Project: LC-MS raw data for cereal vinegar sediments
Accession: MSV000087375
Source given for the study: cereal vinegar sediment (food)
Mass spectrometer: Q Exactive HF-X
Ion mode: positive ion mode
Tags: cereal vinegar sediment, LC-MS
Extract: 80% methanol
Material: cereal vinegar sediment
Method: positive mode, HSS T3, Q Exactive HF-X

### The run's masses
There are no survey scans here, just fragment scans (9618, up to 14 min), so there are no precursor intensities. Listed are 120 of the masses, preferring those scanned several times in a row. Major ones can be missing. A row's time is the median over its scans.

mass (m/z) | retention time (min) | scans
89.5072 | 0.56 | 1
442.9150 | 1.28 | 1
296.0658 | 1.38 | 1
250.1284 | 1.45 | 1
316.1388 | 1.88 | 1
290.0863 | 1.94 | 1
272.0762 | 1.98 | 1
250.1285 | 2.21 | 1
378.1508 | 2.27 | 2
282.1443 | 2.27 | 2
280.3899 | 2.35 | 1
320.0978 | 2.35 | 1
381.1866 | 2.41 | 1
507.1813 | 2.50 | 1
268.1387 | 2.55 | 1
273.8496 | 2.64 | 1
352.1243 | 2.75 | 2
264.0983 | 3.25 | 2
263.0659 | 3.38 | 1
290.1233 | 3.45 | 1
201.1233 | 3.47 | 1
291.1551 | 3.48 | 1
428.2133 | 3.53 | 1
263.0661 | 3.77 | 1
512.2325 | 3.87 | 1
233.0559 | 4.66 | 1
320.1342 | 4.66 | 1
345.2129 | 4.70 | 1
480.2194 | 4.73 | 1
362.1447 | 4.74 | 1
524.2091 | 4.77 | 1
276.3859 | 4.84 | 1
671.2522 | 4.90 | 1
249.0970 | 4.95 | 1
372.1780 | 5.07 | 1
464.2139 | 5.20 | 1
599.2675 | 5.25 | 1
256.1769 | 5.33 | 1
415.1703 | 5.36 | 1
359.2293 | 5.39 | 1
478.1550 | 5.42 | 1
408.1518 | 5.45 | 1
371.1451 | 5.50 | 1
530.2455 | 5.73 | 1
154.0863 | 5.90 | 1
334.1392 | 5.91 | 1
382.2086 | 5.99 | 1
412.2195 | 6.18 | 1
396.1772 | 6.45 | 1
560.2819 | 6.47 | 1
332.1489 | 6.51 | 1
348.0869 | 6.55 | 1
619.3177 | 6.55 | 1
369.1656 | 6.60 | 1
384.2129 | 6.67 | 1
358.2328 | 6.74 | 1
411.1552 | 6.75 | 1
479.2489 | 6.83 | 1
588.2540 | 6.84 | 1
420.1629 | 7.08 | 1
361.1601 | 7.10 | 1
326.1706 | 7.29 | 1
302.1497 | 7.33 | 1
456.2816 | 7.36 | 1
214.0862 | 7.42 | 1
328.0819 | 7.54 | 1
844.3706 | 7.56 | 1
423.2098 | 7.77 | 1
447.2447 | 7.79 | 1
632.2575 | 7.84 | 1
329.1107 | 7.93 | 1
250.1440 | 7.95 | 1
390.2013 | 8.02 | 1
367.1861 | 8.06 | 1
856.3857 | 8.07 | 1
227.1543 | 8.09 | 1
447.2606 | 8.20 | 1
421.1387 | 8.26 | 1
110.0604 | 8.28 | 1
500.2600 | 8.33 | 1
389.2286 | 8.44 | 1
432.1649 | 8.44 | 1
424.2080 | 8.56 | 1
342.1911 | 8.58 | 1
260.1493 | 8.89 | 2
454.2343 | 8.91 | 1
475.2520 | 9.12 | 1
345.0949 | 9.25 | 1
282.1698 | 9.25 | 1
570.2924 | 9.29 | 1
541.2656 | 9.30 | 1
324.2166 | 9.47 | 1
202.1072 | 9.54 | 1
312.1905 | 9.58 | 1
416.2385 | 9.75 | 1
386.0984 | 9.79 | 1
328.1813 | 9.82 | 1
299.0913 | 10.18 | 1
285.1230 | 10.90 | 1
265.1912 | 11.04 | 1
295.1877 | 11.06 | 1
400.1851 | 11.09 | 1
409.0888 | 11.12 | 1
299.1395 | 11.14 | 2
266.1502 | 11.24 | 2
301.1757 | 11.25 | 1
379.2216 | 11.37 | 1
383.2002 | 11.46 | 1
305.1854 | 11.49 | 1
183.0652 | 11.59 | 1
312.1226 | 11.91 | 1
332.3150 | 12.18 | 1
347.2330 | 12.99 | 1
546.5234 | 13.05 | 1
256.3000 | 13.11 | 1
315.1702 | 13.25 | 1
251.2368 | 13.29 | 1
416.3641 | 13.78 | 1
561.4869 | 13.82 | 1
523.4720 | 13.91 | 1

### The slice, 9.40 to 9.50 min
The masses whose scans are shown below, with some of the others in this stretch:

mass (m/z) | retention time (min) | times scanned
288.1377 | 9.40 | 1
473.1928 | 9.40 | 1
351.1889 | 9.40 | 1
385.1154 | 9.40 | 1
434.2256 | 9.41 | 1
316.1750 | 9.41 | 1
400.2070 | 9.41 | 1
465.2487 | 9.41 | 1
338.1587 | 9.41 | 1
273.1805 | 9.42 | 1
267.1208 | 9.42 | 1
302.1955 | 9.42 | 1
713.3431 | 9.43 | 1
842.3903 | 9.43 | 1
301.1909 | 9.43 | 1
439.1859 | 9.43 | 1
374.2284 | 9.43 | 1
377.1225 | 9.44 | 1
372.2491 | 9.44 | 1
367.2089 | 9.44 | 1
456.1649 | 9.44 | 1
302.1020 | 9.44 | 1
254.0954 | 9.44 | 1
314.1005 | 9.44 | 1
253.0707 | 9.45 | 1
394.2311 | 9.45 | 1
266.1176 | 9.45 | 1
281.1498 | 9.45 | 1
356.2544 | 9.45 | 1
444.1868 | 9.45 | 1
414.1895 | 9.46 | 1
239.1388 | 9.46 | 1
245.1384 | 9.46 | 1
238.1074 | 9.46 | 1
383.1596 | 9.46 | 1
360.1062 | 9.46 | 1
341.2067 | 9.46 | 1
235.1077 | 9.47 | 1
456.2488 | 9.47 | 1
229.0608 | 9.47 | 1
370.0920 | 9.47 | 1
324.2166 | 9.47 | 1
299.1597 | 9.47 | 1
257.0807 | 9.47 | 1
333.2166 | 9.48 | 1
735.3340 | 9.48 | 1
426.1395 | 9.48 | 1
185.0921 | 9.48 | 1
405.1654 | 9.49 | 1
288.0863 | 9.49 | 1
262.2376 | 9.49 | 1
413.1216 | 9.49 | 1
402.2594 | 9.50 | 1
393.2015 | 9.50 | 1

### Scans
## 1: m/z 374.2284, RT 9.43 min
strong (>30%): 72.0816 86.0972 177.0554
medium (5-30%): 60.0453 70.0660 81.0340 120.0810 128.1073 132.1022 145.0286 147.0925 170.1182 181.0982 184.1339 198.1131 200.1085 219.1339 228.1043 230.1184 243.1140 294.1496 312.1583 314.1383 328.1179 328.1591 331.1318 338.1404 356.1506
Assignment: Best ion formula, uncertain: C17H32N3O6+. Estimated probability 0.57.
Fragment ions: 60.0453: C2H6NO+ | 70.0660: C4H8N+ | 72.0816: C4H10N+ | 81.0340: C5H5O+ | 86.0972: C5H12N+ | 120.0810: C8H10N+ | 128.1073: C7H14NO+ | 132.1022: C6H14NO2+ | 145.0286: C9H5O2+ | 147.0925: C9H11N2+ | 170.1182: C9H16NO2+ | 177.0554: C10H9O3+ | 181.0982: C9H13N2O2+ loss of C8H19NO4 | 184.1339: C10H18NO2+ loss of C7H14N2O4 | 198.1131: C10H16NO3+ loss of C7H16N2O3 | 200.1085: C13H14NO+ | 230.1184: C14H16NO2+ | 243.1140: C14H15N2O2+

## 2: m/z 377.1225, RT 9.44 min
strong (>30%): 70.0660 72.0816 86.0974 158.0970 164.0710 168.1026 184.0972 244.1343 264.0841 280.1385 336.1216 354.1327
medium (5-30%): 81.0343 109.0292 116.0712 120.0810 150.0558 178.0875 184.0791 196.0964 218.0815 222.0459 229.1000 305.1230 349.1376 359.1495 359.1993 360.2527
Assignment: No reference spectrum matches. No confident formula. Small ions: 158.0970 C11H12N+, 120.0810 C8H10N+, 116.0712 C5H10NO2+, 109.0292 C6H5O2+, 86.0974 C5H12N+, 81.0343 C5H5O+, 72.0816 C4H10N+, 70.0660 C4H8N+. Possible markers: 120.0810 (phenylalanine immonium), 86.0974 (leucine or isoleucine immonium), 70.0660 (proline immonium).

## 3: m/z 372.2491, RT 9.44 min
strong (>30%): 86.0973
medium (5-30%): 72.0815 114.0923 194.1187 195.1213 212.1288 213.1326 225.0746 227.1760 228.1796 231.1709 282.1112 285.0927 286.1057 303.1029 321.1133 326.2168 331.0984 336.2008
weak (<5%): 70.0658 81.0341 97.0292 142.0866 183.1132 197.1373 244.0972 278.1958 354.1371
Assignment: Ion C18H34N3O5+, likely [M+H]+ of C18H33N3O5; structure open. Estimated probability 0.99.
Fragment ions: 72.0815: C4H10N+ | 86.0973: C5H12N+ | 114.0923: C6H12NO+ | 194.1187: C11H16NO2+ loss of C7H18N2O3 | 212.1288: C11H18NO3+ loss of C7H16N2O2 | 227.1760: C12H23N2O2+ loss of C6H11NO3 | 231.1709: C11H23N2O3+ loss of C7H11NO2

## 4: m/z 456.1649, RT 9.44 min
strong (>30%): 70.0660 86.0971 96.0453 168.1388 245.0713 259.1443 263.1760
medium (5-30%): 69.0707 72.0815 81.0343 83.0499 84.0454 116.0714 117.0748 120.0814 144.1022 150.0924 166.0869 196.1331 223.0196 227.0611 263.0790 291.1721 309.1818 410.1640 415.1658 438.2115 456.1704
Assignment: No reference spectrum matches. No confident formula. Small ions: 168.1388 C10H18NO+, 150.0924 C9H12NO+, 144.1022 C7H14NO2+, 120.0814 C8H10N+, 116.0714 C5H10NO2+, 96.0453 C5H6NO+, 86.0971 C5H12N+, 84.0454 C4H6NO+, 83.0499 C5H7O+, 81.0343 C5H5O+, 72.0815 C4H10N+, 70.0660 C4H8N+, 69.0707 C5H9+. Possible markers: 120.0814 (phenylalanine immonium), 86.0971 (leucine or isoleucine immonium), 70.0660 (proline immonium).

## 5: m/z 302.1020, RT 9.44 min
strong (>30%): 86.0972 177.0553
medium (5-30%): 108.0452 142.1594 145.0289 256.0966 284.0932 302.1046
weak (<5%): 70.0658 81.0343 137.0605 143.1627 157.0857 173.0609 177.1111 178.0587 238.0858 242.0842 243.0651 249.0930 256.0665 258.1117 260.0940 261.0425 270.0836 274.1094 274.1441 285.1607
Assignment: Best ion formula, uncertain: C16H16NO5+. Estimated probability 0.84.
Fragment ions: 108.0452: C6H6NO+ loss of C10H10O4 | 145.0289: C9H5O2+ loss of C7H11NO3 | 177.0553: C10H9O3+ loss of C6H7NO2 | 274.1094: C15H16NO4+ loss of CO | 284.0932: C16H14NO4+ loss of H2O | 302.1046: precursor

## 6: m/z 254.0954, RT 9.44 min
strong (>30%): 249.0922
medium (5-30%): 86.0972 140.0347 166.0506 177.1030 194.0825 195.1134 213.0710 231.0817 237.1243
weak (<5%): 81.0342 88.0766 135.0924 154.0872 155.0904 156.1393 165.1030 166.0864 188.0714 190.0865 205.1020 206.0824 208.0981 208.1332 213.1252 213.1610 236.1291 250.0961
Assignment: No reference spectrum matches. No confident formula. Small ions: 86.0972 C5H12N+.

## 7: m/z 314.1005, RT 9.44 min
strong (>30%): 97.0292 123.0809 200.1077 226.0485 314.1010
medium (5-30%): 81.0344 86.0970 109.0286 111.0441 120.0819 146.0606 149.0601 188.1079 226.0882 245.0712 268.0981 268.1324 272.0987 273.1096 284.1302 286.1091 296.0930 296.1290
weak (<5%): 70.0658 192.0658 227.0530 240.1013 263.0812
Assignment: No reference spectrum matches. Formula candidates: C15H15F3NO3+, score 0.32. Small ions: 123.0809 C8H11O+, 120.0819 C8H10N+, 109.0286 C6H5O2+, 97.0292 C5H5O2+, 86.0970 C5H12N+, 81.0344 C5H5O+.

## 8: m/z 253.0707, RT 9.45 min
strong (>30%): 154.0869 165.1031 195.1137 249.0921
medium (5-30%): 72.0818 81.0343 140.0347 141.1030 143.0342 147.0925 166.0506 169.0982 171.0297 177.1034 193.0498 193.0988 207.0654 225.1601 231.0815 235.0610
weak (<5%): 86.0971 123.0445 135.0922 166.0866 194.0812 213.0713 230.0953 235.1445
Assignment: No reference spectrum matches. No confident formula. Neutral losses: H2O to 235.0610. Small ions: 171.0297 C7H7O5+, 81.0343 C5H5O+.

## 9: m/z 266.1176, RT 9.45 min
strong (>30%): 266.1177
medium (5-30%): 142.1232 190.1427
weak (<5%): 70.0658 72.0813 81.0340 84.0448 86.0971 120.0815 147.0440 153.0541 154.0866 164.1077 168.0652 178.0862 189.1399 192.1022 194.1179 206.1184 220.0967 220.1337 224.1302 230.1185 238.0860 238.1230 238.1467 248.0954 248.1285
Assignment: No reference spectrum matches. No confident formula. Neutral losses: CO to 238.1230. Small ions: 164.1077 C10H14NO+, 142.1232 C8H16NO+, 120.0815 C8H10N+, 86.0971 C5H12N+, 84.0448 C4H6NO+, 81.0340 C5H5O+, 72.0813 C4H10N+, 70.0658 C4H8N+. Possible markers: 84.0448 (glutamate or glutamine fragment), 70.0658 (proline immonium).

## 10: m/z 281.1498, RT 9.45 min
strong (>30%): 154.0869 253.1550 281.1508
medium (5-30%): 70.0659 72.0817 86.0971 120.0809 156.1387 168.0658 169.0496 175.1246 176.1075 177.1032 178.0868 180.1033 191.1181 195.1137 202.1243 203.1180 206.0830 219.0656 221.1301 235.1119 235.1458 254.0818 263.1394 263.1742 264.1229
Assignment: Ion formula C14H21N2O4+; adduct and structure open. Estimated probability 0.99.
Fragment ions: 70.0659: C4H8N+ | 72.0817: C4H10N+ | 86.0971: C5H12N+ loss of C9H9NO4 | 120.0809: C8H10N+ loss of C6H11NO4 | 154.0869: C8H12NO2+ loss of C6H9NO2 | 156.1387: C9H18NO+ loss of C5H3NO3 | 168.0658: C8H10NO3+ loss of C6H11NO | 169.0496: C8H9O4+ loss of C6H12N2 | 175.1246: C11H15N2+ loss of C3H6O4 | 176.1075: C11H14NO+ loss of C3H7NO3 | 177.1032: C10H13N2O+ loss of C4H8O3 | 178.0868: C10H12NO2+ loss of C4H9NO2 | 180.1033: C10H14NO2+ loss of C4H7NO2 | 191.1181: C11H15N2O+ loss of C3H6O3 | 195.1137: C10H15N2O2+ loss of C4H6O2 | 202.1243: C13H16NO+ loss of CH5NO3 | 203.1180: C12H15N2O+ loss of C2H6O3 | 206.0830: C11H12NO3+ loss of C3H9NO | 221.1301: C12H17N2O2+ loss of C2H4O2 | 235.1458: C13H19N2O2+ loss of CH2O2 | 253.1550: C13H21N2O3+ loss of CO | 263.1394: C14H19N2O3+ loss of H2O | 281.1508: precursor

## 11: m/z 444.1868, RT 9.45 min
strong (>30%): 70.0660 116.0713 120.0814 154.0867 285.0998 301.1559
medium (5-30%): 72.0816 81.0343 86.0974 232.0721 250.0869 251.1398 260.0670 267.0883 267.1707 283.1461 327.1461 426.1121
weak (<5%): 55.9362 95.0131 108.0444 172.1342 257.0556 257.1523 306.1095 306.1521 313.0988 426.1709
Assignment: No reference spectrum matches. No confident formula. Neutral losses: C12H20O10 to 120.0814. Small ions: 154.0867 C8H12NO2+, 120.0814 C8H10N+, 116.0713 C5H10NO2+, 86.0974 C5H12N+, 81.0343 C5H5O+, 72.0816 C4H10N+, 70.0660 C4H8N+. Possible markers: 120.0814 (phenylalanine immonium), 86.0974 (leucine or isoleucine immonium), 70.0660 (proline immonium).

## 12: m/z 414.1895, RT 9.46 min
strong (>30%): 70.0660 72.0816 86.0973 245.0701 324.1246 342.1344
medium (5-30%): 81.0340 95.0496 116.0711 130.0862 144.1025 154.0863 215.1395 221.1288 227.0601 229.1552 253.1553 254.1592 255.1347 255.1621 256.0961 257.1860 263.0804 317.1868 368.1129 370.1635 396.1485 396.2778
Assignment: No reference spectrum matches. No confident formula. Small ions: 144.1025 C7H14NO2+, 116.0711 C5H10NO2+, 95.0496 C6H7O+, 86.0973 C5H12N+, 81.0340 C5H5O+, 72.0816 C4H10N+, 70.0660 C4H8N+. Possible markers: 86.0973 (leucine or isoleucine immonium), 70.0660 (proline immonium).

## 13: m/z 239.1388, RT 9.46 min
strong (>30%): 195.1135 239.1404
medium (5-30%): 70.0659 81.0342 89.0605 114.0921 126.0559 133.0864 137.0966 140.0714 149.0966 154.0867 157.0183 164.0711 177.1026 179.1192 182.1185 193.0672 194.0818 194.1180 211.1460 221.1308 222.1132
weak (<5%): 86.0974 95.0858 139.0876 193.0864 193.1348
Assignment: Ion formula C12H19N2O3+; adduct and structure open. Estimated probability 0.99.
Fragment ions: 70.0659: C4H8N+ loss of C8H11NO3 | 81.0342: C5H5O+ loss of C7H14N2O2 | 86.0974: C5H12N+ loss of C7H7NO3 | 95.0858: C7H11+ loss of C5H8N2O3 | 114.0921: C6H12NO+ loss of C6H7NO2 | 126.0559: C6H8NO2+ loss of C6H11NO | 137.0966: C9H13O+ loss of C3H6N2O2 | 139.0876: C7H11N2O+ loss of C5H8O2 | 140.0714: C7H10NO2+ loss of C5H9NO | 149.0966: C10H13O+ loss of C2H6N2O2 | 154.0867: C8H12NO2+ loss of C4H7NO | 164.0711: C9H10NO2+ loss of C3H9NO | 177.1026: C10H13N2O+ loss of C2H6O2 | 179.1192: C10H15N2O+ loss of C2H4O2 | 182.1185: C10H16NO2+ loss of C2H3NO | 193.0864: C11H13O3+ loss of CH6N2 | 193.1348: C11H17N2O+ loss of CH2O2 | 194.0818: C10H12NO3+ loss of C2H7N | 194.1180: C11H16NO2+ loss of CH3NO | 195.1135: C10H15N2O2+ loss of C2H4O | 211.1460: C11H19N2O2+ loss of CO | 222.1132: C12H16NO3+ loss of NH3 | 239.1404: precursor

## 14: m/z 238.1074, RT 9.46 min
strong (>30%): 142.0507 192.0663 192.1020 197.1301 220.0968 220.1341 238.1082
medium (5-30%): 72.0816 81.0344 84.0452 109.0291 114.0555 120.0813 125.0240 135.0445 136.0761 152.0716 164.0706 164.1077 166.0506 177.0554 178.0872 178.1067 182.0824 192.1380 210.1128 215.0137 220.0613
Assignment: Ion C12H16NO4+, likely [M+H]+ of C12H15NO4; structure open. Estimated probability 0.83.
Fragment ions: 72.0816: C4H10N+ loss of C8H6O4 | 81.0344: C5H5O+ loss of C7H11NO3 | 84.0452: C4H6NO+ loss of C8H10O3 | 109.0291: C6H5O2+ loss of C6H11NO2 | 114.0555: C5H8NO2+ loss of C7H8O2 | 120.0813: C8H10N+ loss of C4H6O4 | 125.0240: C6H5O3+ loss of C6H11NO | 135.0445: C8H7O2+ loss of C4H9NO2 | 136.0761: C8H10NO+ loss of C4H6O3 | 142.0507: C6H8NO3+ loss of C6H8O | 152.0716: C8H10NO2+ loss of C4H6O2 | 164.0706: C9H10NO2+ loss of C3H6O2 | 164.1077: C10H14NO+ loss of C2H2O3 | 166.0506: C8H8NO3+ loss of C4H8O | 177.0554: C10H9O3+ loss of C2H7NO | 178.0872: C10H12NO2+ loss of C2H4O2 | 182.0824: C9H12NO3+ loss of C3H4O | 192.0663: C10H10NO3+ loss of C2H6O | 192.1020: C11H14NO2+ loss of CH2O2 | 210.1128: C11H16NO3+ loss of CO | 238.1082: precursor

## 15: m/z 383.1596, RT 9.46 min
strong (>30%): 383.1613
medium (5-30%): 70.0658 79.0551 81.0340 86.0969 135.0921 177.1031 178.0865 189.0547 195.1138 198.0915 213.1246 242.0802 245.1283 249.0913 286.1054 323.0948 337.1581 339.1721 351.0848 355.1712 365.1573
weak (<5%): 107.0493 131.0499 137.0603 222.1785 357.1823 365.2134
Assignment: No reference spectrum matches. No confident formula. Neutral losses: CO2 to 339.1721. Small ions: 135.0921 C8H11N2+, 107.0493 C7H7O+, 86.0969 C5H12N+, 81.0340 C5H5O+, 79.0551 C6H7+, 70.0658 C4H8N+. Possible markers: 86.0969 (leucine or isoleucine immonium), 70.0658 (proline immonium).

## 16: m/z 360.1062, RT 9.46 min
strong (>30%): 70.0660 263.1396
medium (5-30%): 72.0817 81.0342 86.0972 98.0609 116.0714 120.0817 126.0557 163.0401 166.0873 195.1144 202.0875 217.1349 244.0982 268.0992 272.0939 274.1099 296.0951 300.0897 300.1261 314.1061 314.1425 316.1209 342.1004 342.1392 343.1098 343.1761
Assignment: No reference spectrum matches. No confident formula. Small ions: 166.0873 C9H12NO2+, 126.0557 C6H8NO2+, 120.0817 C8H10N+, 116.0714 C5H10NO2+, 98.0609 C5H8NO+, 86.0972 C5H12N+, 81.0342 C5H5O+, 72.0817 C4H10N+, 70.0660 C4H8N+. Possible markers: 86.0972 (leucine or isoleucine immonium), 70.0660 (proline immonium).

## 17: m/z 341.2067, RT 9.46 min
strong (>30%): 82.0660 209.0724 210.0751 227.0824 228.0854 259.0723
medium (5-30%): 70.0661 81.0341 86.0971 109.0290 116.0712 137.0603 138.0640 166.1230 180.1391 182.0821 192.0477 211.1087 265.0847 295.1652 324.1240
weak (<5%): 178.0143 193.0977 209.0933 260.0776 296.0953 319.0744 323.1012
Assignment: Best ion formula, uncertain: C17H29N2O5+. This scan alone may not settle the call.

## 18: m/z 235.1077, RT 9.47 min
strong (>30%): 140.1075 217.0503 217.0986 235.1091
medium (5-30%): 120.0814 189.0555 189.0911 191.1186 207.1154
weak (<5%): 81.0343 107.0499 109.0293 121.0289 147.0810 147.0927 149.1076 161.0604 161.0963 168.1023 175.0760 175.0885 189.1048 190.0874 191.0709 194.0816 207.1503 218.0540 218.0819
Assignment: Ion formula C12H15N2O3+; adduct and structure open.

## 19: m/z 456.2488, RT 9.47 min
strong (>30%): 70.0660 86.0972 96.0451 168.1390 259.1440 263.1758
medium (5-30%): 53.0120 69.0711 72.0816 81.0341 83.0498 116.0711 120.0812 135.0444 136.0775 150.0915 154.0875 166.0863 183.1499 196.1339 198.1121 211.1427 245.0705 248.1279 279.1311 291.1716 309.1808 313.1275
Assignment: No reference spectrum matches. No confident formula. Small ions: 168.1390 C10H18NO+, 154.0875 C8H12NO2+, 120.0812 C8H10N+, 116.0711 C5H10NO2+, 96.0451 C5H6NO+, 86.0972 C5H12N+, 83.0498 C5H7O+, 81.0341 C5H5O+, 72.0816 C4H10N+, 70.0660 C4H8N+. Possible markers: 120.0812 (phenylalanine immonium), 86.0972 (leucine or isoleucine immonium), 70.0660 (proline immonium).

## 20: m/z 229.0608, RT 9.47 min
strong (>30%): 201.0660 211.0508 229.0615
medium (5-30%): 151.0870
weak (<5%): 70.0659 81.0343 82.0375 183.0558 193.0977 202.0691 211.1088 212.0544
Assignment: Ion C12H9N2O3+, likely [M+H]+ of C12H8N2O3; structure open. Estimated probability 0.98.
Fragment ions: 81.0343: C5H5O+ loss of C7H4N2O2 | 183.0558: C11H7N2O+ loss of CH2O2 | 201.0660: C11H9N2O2+ loss of CO | 211.0508: C12H7N2O2+ loss of H2O | 229.0615: precursor

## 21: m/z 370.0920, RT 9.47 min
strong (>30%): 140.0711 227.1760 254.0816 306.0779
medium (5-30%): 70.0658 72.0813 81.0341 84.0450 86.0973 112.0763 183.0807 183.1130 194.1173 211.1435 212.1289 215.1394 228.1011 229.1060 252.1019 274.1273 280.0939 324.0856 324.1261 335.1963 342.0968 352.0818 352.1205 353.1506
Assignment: Best ion formula, uncertain: C19H16NO7+. Estimated probability 0.82.
Fragment ions: 70.0658: C4H8N+ | 81.0341: C5H5O+ | 84.0450: C4H6NO+ | 140.0711: C7H10NO2+ | 183.0807: C13H11O+ loss of C6H5NO6 | 254.0816: C15H12NO3+ loss of C4H4O4 | 306.0779: C18H12NO4+ loss of CH2O2 + H2O | 352.0818: C19H14NO6+ loss of H2O

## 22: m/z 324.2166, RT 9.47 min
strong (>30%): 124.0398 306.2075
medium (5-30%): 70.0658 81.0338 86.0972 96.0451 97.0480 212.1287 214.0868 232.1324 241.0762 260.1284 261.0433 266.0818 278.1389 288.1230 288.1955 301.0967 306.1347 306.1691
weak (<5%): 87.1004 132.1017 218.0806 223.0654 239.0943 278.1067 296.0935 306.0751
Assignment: Ion C18H30NO4+, likely [M+H]+ of C18H29NO4; structure open. Estimated probability 0.85.
Fragment ions: 70.0658: C4H8N+ | 81.0338: C5H5O+ | 86.0972: C5H12N+ | 96.0451: C5H6NO+ | 124.0398: C6H6NO2+ | 132.1017: C6H14NO2+ loss of C12H16O2 | 212.1287: C11H18NO3+ loss of C7H12O | 306.2075: C18H28NO3+ loss of H2O

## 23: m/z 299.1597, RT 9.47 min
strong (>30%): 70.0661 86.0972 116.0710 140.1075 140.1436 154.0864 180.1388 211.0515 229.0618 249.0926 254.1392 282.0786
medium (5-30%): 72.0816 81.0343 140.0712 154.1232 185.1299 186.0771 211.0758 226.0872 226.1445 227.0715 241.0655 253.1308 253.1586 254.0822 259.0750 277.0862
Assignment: Best ion formula, uncertain: C14H23N2O5+. This scan alone may not settle the call. Estimated probability 0.75.
Fragment ions: 70.0661: C4H8N+ | 72.0816: C4H10N+ | 81.0343: C5H5O+ | 86.0972: C5H12N+ | 116.0710: C5H10NO2+ loss of C9H13NO3 | 140.0712: C7H10NO2+ loss of C7H13NO3 | 140.1075: C8H14NO+ loss of C6H9NO4 | 140.1436: C9H18N+ loss of C5H5NO5 | 154.0864: C8H12NO2+ loss of C6H11NO3 | 154.1232: C9H16NO+ loss of C5H7NO4 | 180.1388: C11H18NO+ loss of C3H5NO4 | 185.1299: C9H17N2O2+ loss of C5H6O3 | 186.0771: C8H12NO4+ loss of C6H11NO | 226.1445: C12H20NO3+ loss of C2H3NO2 | 254.1392: C13H20NO4+ loss of CH3NO

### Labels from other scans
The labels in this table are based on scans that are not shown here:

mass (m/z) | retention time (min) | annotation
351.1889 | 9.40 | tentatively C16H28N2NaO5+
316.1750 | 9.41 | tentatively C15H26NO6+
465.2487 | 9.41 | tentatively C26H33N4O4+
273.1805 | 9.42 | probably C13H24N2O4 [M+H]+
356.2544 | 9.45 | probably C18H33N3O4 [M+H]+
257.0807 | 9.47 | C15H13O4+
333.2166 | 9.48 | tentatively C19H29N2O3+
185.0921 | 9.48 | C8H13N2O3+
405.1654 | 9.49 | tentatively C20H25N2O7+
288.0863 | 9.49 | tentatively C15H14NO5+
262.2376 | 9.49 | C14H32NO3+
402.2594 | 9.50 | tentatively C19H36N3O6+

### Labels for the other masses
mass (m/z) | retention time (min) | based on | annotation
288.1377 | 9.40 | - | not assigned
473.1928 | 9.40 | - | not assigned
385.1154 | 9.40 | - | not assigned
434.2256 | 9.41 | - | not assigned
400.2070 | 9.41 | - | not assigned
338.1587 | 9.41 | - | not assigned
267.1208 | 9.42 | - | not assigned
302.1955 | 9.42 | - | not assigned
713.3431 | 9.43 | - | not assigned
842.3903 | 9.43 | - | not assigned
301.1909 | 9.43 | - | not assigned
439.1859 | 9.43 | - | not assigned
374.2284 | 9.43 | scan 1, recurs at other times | tentatively C17H32N3O6+ (perhaps background, or a peak's tail)
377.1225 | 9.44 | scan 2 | not assigned
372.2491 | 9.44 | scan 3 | probably C18H33N3O5 [M+H]+
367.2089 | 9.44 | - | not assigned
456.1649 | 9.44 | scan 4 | not assigned
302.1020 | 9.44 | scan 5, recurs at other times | tentatively C16H16NO5+ (perhaps background, or a peak's tail)
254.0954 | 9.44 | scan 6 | not assigned
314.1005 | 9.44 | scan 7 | not assigned
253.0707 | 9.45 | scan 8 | not assigned
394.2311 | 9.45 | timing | probably [M+Na]+ of the molecule that gives 372.2491 (C18H33N3O5)
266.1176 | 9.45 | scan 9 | not assigned
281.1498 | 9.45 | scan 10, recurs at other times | C14H21N2O4+ (perhaps background, or a peak's tail)
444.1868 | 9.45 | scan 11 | not assigned
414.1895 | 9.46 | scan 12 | not assigned
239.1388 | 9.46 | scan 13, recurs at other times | C12H19N2O3+ (perhaps background, or a peak's tail)
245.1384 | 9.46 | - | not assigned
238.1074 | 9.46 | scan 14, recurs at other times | probably C12H15NO4 [M+H]+ (perhaps background, or a peak's tail)
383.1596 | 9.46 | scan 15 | not assigned
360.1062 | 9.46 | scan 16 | not assigned
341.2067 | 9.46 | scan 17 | tentatively C17H29N2O5+
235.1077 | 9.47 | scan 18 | probably C12H15N2O3+
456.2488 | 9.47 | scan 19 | not assigned
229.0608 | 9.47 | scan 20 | probably C12H8N2O3 [M+H]+
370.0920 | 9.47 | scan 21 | tentatively C19H16NO7+
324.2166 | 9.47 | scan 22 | probably C18H29NO4 [M+H]+
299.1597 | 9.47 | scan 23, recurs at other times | tentatively C14H23N2O5+ (perhaps background, or a peak's tail)
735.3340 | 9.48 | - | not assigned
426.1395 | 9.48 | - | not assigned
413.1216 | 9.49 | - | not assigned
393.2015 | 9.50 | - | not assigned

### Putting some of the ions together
- At 9.44 min, 2 masses probably come from one molecule, C18H33N3O5: 372.2491 [M+H]+ and 394.2311 [M+Na]+.